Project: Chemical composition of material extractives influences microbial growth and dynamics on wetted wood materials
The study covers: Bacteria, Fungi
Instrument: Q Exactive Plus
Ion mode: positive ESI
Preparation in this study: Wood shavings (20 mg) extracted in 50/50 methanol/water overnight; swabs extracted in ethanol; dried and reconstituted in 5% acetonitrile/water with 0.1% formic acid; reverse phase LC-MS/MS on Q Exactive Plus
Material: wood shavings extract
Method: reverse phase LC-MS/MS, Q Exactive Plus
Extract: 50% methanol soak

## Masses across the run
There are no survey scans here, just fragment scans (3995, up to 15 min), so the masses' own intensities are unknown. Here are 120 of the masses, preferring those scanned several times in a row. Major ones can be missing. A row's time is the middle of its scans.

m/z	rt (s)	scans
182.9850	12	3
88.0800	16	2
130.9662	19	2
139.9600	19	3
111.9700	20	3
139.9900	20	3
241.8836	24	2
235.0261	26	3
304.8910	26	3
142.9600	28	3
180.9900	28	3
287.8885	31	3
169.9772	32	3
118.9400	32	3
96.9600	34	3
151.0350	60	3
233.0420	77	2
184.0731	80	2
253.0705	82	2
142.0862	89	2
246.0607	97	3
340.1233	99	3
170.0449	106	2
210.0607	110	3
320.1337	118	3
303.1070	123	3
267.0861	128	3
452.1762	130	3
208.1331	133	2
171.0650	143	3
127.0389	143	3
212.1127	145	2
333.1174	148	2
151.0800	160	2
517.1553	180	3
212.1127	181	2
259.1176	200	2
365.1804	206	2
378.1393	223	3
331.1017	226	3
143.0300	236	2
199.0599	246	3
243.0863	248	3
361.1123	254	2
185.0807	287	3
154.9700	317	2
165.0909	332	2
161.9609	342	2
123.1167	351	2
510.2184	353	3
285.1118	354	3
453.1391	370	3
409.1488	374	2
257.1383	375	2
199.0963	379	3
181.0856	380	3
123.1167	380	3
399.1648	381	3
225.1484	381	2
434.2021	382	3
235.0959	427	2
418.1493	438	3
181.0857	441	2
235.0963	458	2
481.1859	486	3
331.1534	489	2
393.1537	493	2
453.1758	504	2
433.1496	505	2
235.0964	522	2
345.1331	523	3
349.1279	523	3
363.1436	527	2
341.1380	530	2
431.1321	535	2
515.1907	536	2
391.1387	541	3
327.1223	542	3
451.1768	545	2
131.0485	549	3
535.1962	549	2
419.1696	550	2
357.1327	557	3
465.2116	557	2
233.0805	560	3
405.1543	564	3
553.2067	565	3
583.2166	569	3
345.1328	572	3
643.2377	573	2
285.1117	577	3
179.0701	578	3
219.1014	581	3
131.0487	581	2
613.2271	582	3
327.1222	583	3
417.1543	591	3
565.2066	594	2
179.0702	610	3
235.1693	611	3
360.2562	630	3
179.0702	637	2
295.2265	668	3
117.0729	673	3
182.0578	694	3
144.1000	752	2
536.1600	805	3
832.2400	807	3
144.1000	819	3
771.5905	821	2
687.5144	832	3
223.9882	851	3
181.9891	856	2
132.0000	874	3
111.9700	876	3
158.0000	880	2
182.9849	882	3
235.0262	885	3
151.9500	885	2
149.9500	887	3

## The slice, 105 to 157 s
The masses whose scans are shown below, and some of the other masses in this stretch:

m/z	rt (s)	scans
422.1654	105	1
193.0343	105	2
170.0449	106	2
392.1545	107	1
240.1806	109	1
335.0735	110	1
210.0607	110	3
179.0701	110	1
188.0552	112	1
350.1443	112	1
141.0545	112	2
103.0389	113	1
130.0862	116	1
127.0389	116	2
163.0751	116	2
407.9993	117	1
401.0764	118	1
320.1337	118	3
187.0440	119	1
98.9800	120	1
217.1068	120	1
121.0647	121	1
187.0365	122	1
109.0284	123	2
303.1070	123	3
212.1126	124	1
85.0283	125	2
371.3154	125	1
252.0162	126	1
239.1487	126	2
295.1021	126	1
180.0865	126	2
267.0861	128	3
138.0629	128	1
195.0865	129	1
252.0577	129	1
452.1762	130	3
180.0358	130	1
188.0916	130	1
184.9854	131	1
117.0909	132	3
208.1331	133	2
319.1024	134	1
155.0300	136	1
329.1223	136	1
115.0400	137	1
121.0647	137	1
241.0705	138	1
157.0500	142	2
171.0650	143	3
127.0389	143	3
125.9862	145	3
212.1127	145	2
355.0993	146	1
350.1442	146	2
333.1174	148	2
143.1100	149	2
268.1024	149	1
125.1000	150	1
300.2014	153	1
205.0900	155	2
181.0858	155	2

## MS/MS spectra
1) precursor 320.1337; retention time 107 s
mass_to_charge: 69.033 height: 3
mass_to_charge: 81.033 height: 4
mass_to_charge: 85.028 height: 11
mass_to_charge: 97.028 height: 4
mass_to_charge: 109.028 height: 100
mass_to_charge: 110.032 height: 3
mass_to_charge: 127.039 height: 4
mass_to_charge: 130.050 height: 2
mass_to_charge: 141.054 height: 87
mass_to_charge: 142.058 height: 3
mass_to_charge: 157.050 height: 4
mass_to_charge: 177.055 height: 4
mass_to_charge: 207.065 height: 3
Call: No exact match. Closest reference: [3,4,5-trihydroxy-6-(hydroxymethyl)oxan-2-yl] 3-hydroxy-4,5-dimethoxybenzoate, COc1cc(C(=O)OC2OC(CO)C(O)C(O)C2O)cc(O)c1OC ([M+NH4]+ 378.1395), shifted by -58.0055 (-C2H2O2). That gives C13H18O8 ([M+NH4]+). The formula is firmer than the structure.
Peaks:
- 141.054 C7H9O3+
- 127.039 C6H7O3+
- 109.028 C6H5O2+
- 85.028 C4H5O2+
- 81.033 C5H5O+
- 69.033 C4H5O+

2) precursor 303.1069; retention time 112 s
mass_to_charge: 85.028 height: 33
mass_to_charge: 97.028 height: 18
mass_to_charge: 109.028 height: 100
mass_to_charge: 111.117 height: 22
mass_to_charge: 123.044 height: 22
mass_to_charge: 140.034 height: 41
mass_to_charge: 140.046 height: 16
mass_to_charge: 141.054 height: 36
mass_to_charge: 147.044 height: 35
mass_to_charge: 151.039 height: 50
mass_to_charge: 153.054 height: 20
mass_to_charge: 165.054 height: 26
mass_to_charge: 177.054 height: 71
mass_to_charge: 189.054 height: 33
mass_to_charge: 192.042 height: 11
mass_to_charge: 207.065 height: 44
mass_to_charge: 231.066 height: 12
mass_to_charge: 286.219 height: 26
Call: Ion C13H19O8+, likely [M+H]+ of C13H18O8; structure open. Estimated probability 0.91.
Structure candidates for C13H18O8 [M+H]+, most likely first:
- 0.19 Tachioside, COc1cc(OC2OC(CO)C(O)C(O)C2O)ccc1O
- 0.81 other
Peaks:
- 231.066 C13H11O4+
- 207.065 C11H11O4+
- 192.042 C10H8O4+•
- 189.054 C11H9O3+
- 177.054 C10H9O3+
- 165.054 C9H9O3+
- 153.054 C8H9O3+
- 151.039 C8H7O3+
- 147.044 C9H7O2+
- 141.054 C7H9O3+
- 140.046 C7H8O3+•
- 123.044 C7H7O2+
- 111.117 C8H15+
- 109.028 C6H5O2+
- 97.028 C5H5O2+
- 85.028 C4H5O2+

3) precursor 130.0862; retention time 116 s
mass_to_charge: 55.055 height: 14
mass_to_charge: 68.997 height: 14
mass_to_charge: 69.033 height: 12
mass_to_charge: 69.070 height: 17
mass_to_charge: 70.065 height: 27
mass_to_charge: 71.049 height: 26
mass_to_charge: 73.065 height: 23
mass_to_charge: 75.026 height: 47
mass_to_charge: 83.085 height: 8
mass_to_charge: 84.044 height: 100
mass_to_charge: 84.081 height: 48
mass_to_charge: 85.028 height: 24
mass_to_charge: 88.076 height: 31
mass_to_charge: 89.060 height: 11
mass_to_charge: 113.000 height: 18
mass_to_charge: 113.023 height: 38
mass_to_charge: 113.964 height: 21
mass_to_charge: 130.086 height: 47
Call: Ion C6H12NO2+, likely [M+H]+ of C6H11NO2; structure open. Estimated probability 0.89.
Structure candidates for C6H11NO2 [M+H]+, most likely first:
- 0.17 vigabatrin, C=CC(N)CCC(=O)O
- 0.06 3-iminohexanoic acid, CCCC(=N)CC(=O)O
- 0.77 other
Peaks:
- 130.086 C6H12NO2+ precursor
- 89.060 C4H9O2+ loss of C2H3N
- 88.076 C4H10NO+ loss of C2H2O
- 85.028 C4H5O2+ loss of C2H7N
- 84.081 C5H10N+ loss of CH2O2
- 84.044 C4H6NO+ loss of C2H6O
- 73.065 C4H9O+ loss of C2H3NO
- 71.049 C4H7O+ loss of C2H5NO
- 70.065 C4H8N+ loss of C2H4O2
- 69.070 C5H9+ loss of CH3NO2
- 69.033 C4H5O+ loss of C2H7NO
- 68.997 C3HO2+
- 55.055 C4H7+ loss of C2H5NO2

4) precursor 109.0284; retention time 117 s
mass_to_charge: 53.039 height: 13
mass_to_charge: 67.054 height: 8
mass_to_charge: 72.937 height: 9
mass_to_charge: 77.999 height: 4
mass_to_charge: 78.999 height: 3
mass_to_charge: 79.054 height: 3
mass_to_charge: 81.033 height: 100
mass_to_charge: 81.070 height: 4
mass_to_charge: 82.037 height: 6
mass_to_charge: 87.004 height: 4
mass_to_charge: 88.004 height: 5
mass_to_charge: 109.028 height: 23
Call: Ion formula C6H5O2+; adduct and structure open. Estimated probability 1.00.
Structure candidates, most likely first:
- 0.27 1,4-benzoquinone, O=C1C=CC(=O)C=C1 as [M+H]+
- 0.10 5-Hydroxymethyl-2-furancarboxaldehyde, O=Cc1ccc(CO)o1 as [M+H-H2O]+
- 0.06 1,2-Benzoquinone, O=C1C=CC=CC1=O as [M+H]+
- 0.57 other
Peaks:
- 109.028 C6H5O2+ precursor
- 81.033 C5H5O+ loss of CO
- 53.039 C4H5+ loss of C2O2

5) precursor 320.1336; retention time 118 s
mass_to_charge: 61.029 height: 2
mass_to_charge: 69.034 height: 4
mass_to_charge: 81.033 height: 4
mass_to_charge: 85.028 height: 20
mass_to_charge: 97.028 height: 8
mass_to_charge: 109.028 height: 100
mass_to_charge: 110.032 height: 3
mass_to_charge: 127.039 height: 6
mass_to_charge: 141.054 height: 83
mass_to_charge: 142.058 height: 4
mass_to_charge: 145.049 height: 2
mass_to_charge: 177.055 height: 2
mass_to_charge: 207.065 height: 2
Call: Ion formula C13H22NO8+; adduct and structure open. Estimated probability 1.00.
Peaks:
- 141.054 C7H9O3+
- 127.039 C6H7O3+
- 109.028 C6H5O2+
- 97.028 C5H5O2+
- 85.028 C4H5O2+

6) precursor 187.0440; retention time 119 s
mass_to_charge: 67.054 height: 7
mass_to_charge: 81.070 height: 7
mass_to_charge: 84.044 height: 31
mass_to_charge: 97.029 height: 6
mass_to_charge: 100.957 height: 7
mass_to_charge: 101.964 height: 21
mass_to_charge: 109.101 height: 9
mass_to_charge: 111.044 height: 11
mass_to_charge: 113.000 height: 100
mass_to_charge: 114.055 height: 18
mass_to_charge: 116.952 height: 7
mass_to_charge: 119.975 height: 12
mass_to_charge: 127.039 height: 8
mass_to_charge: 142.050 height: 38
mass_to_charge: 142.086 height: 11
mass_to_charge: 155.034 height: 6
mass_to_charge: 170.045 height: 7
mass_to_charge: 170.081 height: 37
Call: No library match. Formula: undetermined. Fragments with one fitting formula: 127.039 C6H7O3+, 97.029 C5H5O2+, 81.070 C6H9+, 67.054 C5H7+.

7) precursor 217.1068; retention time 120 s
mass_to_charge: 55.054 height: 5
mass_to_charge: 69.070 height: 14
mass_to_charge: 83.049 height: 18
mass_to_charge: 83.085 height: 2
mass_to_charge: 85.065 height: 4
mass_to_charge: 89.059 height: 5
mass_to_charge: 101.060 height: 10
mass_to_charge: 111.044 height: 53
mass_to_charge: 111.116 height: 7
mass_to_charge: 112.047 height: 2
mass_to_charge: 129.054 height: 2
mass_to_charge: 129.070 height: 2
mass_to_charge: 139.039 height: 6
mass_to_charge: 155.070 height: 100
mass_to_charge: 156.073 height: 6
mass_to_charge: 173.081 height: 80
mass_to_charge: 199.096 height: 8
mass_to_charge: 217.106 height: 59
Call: Ion formula C10H17O5+; adduct and structure open. Estimated probability 0.99.
Peaks:
- 217.106 C10H17O5+ precursor
- 199.096 C10H15O4+ loss of H2O
- 173.081 C8H13O4+ loss of C2H4O
- 155.070 C8H11O3+ loss of C2H6O2
- 139.039 C7H7O3+
- 111.116 C8H15+
- 111.044 C6H7O2+
- 101.060 C5H9O2+
- 89.059 C4H9O2+
- 83.049 C5H7O+
- 69.070 C5H9+
- 55.054 C4H7+

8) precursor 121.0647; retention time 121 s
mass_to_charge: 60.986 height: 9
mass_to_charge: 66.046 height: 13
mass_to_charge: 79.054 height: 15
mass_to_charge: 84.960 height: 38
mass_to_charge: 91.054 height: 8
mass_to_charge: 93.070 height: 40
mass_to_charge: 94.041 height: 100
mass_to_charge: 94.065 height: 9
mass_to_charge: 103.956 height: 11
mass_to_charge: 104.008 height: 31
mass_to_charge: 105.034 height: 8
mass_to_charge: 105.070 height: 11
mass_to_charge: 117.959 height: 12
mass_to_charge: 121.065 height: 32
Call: Ion formula C8H9O+; adduct and structure open. Estimated probability 1.00.
Peaks:
- 121.065 C8H9O+ precursor
- 105.034 C7H5O+ loss of CH4
- 94.041 C6H6O+•
- 93.070 C7H9+ loss of CO
- 91.054 C7H7+ loss of CH2O
- 79.054 C6H7+ loss of C2H2O

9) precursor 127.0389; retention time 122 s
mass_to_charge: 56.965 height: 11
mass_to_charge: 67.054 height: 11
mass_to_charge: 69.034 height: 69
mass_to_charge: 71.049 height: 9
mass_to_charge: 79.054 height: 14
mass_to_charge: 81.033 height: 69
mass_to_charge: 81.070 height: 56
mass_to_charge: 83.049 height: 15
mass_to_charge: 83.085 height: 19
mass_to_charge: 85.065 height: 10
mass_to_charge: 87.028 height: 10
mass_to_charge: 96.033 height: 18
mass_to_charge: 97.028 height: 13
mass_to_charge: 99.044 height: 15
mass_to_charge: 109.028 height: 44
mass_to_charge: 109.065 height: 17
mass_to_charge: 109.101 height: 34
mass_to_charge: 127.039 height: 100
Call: Ion formula C6H7O3+; adduct and structure open. Estimated probability 0.99.
Peaks:
- 127.039 C6H7O3+ precursor
- 109.028 C6H5O2+ loss of H2O
- 99.044 C5H7O2+ loss of CO
- 97.028 C5H5O2+ loss of CH2O
- 83.049 C5H7O+ loss of CO2
- 81.033 C5H5O+ loss of CH2O2
- 71.049 C4H7O+ loss of C2O2
- 69.034 C4H5O+ loss of C2H2O2

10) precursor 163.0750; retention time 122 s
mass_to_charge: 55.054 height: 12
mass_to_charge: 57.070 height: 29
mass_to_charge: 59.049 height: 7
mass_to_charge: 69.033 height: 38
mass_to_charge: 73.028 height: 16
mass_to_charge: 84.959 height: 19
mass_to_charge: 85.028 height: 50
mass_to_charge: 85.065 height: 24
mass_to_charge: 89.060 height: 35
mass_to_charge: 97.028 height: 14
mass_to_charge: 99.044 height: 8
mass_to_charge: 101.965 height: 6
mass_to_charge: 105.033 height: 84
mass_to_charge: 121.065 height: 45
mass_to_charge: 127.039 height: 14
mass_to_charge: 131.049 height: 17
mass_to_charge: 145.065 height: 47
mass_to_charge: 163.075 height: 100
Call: Ion formula C10H11O2+; adduct and structure open. May be an in-source fragment. Estimated probability 1.00.
Peaks:
- 163.075 C10H11O2+ precursor
- 145.065 C10H9O+ loss of H2O
- 131.049 C9H7O+ loss of CH4O
- 121.065 C8H9O+ loss of C2H2O
- 105.033 C7H5O+ loss of C3H6O
- 99.044 C5H7O2+ loss of C5H4
- 97.028 C5H5O2+ loss of C5H6
- 85.028 C4H5O2+ loss of C6H6
- 73.028 C3H5O2+ loss of C7H6
- 69.033 C4H5O+ loss of C6H6O
- 59.049 C3H7O+
- 55.054 C4H7+

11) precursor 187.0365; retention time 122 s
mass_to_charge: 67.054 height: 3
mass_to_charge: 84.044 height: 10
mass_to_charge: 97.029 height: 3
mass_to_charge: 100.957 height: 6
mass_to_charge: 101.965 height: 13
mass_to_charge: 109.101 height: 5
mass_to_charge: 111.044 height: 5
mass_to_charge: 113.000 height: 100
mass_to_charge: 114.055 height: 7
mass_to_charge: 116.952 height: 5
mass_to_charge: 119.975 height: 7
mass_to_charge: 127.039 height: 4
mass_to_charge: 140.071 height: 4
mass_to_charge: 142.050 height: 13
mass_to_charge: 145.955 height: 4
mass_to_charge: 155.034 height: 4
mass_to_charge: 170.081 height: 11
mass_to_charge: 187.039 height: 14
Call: Ion C4H12O6P+, likely [M+H]+ of C4H11O6P; structure open. Estimated probability 0.75.
Structure candidates for C4H11O6P [M+H]+, most likely first:
- 0.14 2,3-dihydroxypropyl methyl hydrogen phosphate, COP(=O)(O)OCC(O)CO
- 0.12 1,3-dihydroxypropan-2-yl methyl hydrogen phosphate, COP(=O)(O)OC(CO)CO
- 0.74 other
Peaks:
- 113.000 CH6O4P+ loss of C3H6O2

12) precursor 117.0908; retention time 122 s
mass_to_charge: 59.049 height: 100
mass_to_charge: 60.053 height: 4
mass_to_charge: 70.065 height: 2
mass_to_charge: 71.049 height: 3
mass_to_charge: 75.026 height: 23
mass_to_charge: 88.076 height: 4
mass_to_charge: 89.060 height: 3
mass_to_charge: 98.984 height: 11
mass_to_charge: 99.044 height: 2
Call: Ion formula C6H13O2+; adduct and structure open. Estimated probability 0.99.
Peaks:
- 59.049 C3H7O+ loss of C3H6O

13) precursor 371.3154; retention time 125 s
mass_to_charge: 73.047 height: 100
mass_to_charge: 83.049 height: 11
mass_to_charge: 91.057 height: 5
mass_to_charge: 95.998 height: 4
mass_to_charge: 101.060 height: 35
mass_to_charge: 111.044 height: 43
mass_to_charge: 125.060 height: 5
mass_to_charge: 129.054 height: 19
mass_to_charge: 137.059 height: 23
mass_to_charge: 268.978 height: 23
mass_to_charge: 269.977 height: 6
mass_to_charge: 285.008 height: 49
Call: Reads as siloxane background ion. Estimated probability 0.95.

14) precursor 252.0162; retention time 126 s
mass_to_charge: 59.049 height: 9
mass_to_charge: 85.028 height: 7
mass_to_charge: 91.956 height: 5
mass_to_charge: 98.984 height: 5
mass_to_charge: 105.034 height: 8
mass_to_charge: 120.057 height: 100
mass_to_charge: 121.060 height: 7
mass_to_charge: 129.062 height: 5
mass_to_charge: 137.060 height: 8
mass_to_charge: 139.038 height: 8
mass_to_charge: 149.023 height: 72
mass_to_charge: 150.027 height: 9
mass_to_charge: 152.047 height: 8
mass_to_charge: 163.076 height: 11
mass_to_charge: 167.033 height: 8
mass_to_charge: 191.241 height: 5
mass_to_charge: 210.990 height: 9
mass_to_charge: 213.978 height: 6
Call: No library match. Formula candidates: C8H11FNO3S2+, score 0.99. The first would be C8H10FNO3S2 as [M+H]+. Assuming C8H11FNO3S2+: fragments: 210.990 C6H8FO3S2+, 139.038 C7H7O3+, 137.060 C8H9O2+, 105.034 C7H5O+, 85.028 C4H5O2+, 59.049 C3H7O+.

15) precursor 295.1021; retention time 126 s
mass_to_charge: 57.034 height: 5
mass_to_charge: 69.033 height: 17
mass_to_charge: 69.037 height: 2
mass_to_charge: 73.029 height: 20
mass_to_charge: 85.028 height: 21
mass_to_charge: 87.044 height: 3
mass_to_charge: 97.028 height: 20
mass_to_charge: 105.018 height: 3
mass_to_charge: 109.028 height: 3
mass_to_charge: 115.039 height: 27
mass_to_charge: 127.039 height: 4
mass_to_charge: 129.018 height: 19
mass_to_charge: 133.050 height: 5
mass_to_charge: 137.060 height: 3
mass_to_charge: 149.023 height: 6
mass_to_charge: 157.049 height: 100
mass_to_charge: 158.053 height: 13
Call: Tentative composition C11H19O9+. Estimated probability 0.53.
Peaks:
- 157.049 C7H9O4+
- 149.023 C8H5O3+
- 133.050 C5H9O4+
- 129.018 C5H5O4+
- 127.039 C6H7O3+
- 115.039 C5H7O3+
- 97.028 C5H5O2+
- 85.028 C4H5O2+
- 73.029 C3H5O2+
- 69.033 C4H5O+
- 57.034 C3H5O+

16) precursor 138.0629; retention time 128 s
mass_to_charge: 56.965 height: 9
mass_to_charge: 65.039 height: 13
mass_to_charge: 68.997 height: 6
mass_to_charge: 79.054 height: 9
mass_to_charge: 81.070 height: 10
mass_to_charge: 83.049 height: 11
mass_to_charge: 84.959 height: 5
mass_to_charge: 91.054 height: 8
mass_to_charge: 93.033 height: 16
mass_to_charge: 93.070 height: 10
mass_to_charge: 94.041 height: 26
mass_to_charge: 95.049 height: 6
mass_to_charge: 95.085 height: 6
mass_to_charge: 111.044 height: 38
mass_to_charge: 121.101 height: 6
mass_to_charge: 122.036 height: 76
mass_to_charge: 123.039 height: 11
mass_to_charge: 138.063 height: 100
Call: Tentative composition C8H9O2+. What was isolated is the M+1 isotope of that ion. Estimated probability 0.54.

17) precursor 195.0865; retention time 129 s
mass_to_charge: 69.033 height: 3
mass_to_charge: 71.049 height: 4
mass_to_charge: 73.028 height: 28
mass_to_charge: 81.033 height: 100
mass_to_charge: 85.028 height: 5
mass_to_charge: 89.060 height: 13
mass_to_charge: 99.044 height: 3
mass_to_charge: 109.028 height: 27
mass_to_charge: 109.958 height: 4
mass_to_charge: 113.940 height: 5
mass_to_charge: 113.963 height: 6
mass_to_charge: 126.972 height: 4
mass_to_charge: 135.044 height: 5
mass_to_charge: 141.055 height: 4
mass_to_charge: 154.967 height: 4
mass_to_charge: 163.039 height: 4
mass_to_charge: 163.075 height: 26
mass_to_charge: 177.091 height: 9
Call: Ion C7H15O6+, likely [M+H]+ of C7H14O6; structure open. Estimated probability 0.98.
Structure candidates for C7H14O6 [M+H]+, most likely first:
- 0.29 Quebrachitol, COC1C(O)C(O)C(O)C(O)C1O
- 0.71 other
Peaks:
- 109.028 C6H5O2+
- 89.060 C4H9O2+
- 85.028 C4H5O2+
- 81.033 C5H5O+
- 73.028 C3H5O2+

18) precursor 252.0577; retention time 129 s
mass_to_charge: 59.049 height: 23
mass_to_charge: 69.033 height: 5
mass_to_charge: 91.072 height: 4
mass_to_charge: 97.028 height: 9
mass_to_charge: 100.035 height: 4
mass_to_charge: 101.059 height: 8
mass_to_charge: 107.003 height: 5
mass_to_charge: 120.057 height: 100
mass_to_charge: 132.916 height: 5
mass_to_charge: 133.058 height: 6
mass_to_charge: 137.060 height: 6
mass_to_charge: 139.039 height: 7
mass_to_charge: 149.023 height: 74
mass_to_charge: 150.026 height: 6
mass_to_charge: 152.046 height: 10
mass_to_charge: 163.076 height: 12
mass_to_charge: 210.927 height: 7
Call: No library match. Formula: undetermined. Fragments with one fitting formula: 59.049 C3H7O+.

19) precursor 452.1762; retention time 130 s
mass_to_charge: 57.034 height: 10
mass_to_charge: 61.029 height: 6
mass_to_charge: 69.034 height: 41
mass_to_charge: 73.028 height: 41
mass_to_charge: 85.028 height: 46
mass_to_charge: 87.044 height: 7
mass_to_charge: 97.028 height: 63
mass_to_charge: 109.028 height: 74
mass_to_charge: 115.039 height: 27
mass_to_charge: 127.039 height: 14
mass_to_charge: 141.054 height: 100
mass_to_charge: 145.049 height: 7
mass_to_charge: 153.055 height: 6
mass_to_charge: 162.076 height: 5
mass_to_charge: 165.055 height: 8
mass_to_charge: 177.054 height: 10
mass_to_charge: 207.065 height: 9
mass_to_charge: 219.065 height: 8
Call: Ion C18H30NO12+, likely [M+NH4]+ of C18H26O12; structure open. Estimated probability 0.98.
Peaks:
- 219.065 C12H11O4+
- 207.065 C11H11O4+
- 177.054 C10H9O3+
- 165.055 C9H9O3+
- 162.076 C6H12NO4+
- 153.055 C8H9O3+
- 145.049 C6H9O4+
- 141.054 C7H9O3+
- 127.039 C6H7O3+
- 115.039 C5H7O3+
- 109.028 C6H5O2+
- 97.028 C5H5O2+
- 87.044 C4H7O2+
- 85.028 C4H5O2+
- 73.028 C3H5O2+
- 69.034 C4H5O+
- 61.029 C2H5O2+
- 57.034 C3H5O+

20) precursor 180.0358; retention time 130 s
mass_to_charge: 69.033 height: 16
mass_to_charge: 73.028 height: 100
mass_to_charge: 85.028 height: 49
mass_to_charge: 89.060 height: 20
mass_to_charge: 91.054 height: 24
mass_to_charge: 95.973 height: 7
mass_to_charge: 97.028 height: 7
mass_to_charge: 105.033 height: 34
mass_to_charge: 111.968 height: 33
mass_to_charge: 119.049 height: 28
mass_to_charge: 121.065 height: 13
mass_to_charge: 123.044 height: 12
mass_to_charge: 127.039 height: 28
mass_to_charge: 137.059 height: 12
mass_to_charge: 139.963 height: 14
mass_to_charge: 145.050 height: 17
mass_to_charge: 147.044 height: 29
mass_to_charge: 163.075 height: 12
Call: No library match. Formula: undetermined. Fragments with one fitting formula: 85.028 C4H5O2+.

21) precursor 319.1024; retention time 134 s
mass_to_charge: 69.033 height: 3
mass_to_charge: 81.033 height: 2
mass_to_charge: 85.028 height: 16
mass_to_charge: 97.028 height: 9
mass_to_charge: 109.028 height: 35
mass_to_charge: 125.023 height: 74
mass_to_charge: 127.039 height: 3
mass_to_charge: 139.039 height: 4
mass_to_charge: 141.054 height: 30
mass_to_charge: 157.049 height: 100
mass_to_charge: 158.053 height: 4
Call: Formula only (level 4): C13H18O9, [M+H]+.
Peaks:
- 157.049 C7H9O4+
- 141.054 C7H9O3+
- 125.023 C6H5O3+
- 109.028 C6H5O2+
- 97.028 C5H5O2+
- 85.028 C4H5O2+

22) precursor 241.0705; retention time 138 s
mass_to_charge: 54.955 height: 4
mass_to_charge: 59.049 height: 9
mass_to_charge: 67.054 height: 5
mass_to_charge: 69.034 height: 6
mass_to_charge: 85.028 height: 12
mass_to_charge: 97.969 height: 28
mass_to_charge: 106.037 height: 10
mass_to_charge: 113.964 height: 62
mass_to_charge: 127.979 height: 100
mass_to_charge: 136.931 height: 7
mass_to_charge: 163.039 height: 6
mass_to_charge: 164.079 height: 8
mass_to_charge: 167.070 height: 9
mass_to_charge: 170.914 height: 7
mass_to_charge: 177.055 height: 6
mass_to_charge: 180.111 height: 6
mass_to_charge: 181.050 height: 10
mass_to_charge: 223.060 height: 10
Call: Ion formula C11H13O6+; adduct and structure open. A better scan would help confirm this. Some main peaks are unassigned, so the spectrum may be mixed.

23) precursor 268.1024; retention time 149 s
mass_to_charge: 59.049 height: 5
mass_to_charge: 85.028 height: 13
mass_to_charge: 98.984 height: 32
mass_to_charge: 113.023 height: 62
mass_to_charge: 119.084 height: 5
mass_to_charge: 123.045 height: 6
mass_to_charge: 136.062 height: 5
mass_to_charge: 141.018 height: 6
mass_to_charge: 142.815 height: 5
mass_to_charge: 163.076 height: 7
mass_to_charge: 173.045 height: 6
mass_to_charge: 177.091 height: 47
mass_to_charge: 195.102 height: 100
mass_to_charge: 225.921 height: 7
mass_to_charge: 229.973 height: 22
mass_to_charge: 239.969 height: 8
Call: Tentative composition C9H18NO8+. A better scan would help confirm this. Some main peaks are unassigned, so the spectrum may be mixed.

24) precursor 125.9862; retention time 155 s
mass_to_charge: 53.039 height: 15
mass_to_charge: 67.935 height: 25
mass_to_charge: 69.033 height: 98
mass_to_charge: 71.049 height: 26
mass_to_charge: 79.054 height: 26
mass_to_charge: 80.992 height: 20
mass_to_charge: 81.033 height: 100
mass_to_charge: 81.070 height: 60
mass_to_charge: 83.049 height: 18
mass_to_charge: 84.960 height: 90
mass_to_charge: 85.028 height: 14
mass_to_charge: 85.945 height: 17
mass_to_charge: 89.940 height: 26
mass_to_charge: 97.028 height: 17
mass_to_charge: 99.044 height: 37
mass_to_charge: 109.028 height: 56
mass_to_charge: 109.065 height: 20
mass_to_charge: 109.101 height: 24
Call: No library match. Formula: undetermined.

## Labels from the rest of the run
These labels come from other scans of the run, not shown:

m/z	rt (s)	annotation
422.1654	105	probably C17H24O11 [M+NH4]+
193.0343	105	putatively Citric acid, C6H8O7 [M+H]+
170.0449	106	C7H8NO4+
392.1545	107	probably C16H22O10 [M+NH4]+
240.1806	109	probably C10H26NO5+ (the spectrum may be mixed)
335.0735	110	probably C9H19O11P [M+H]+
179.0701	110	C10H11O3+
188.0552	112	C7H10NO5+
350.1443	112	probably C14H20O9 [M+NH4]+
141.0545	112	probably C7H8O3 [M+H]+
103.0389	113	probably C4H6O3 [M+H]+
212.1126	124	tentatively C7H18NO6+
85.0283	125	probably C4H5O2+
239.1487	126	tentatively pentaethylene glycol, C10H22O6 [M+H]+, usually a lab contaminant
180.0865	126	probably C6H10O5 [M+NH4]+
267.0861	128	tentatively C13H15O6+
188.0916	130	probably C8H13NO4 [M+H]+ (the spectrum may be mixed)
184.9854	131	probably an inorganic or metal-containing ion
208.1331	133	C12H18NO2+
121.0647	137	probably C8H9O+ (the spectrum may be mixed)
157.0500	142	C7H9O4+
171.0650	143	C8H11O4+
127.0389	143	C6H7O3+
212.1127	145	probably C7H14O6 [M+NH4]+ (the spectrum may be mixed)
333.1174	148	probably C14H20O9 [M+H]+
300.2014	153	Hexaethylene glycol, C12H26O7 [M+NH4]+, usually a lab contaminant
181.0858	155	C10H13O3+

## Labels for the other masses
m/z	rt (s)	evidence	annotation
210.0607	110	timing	probably [M+NH4]+ of the molecule that gives 193.0343 (putatively Citric acid)
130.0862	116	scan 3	probably C6H11NO2 [M+H]+
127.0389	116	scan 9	C6H7O3+
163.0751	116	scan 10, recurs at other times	C10H11O2+ (perhaps background, or a peak's tail)
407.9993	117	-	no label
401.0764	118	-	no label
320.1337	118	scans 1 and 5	probably C13H18O8 [M+NH4]+
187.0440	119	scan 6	no label
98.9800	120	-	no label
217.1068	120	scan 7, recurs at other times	C10H17O5+ (perhaps background, or a peak's tail)
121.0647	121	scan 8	C8H9O+
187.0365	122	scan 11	probably C4H11O6P [M+H]+
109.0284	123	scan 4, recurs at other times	C6H5O2+ (perhaps background, or a peak's tail)
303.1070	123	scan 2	probably C13H18O8 [M+H]+
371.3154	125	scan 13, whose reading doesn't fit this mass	no label
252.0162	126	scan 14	no label
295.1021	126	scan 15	tentatively C11H19O9+
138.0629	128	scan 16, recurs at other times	perhaps an isotope peak of C8H9O2+ (perhaps background, or a peak's tail)
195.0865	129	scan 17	probably C7H14O6 [M+H]+
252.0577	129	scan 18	no label
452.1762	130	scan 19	probably C18H26O12 [M+NH4]+
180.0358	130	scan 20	no label
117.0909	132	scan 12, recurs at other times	C6H13O2+ (perhaps background, or a peak's tail)
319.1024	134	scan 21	probably C13H18O9 [M+H]+
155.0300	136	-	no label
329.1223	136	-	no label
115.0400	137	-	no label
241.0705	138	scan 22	probably C11H13O6+ (the spectrum may be mixed)
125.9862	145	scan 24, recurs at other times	no label (perhaps background, or a peak's tail)
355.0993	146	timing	probably [M+Na]+ of the molecule that gives 333.1174 (C14H20O9)
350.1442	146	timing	probably [M+NH4]+ of the molecule that gives 333.1174 (C14H20O9)
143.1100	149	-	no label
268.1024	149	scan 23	tentatively C9H18NO8+ (the spectrum may be mixed)
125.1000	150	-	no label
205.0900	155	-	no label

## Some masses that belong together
- At 105 s, 2 masses probably come from one molecule, putatively Citric acid (C6H8O7): 193.0343 [M+H]+ and 210.0607 [M+NH4]+.
- At 148 s, 3 masses probably come from one molecule, C14H20O9: 333.1174 [M+H]+, 355.0993 [M+Na]+ and 350.1442 [M+NH4]+.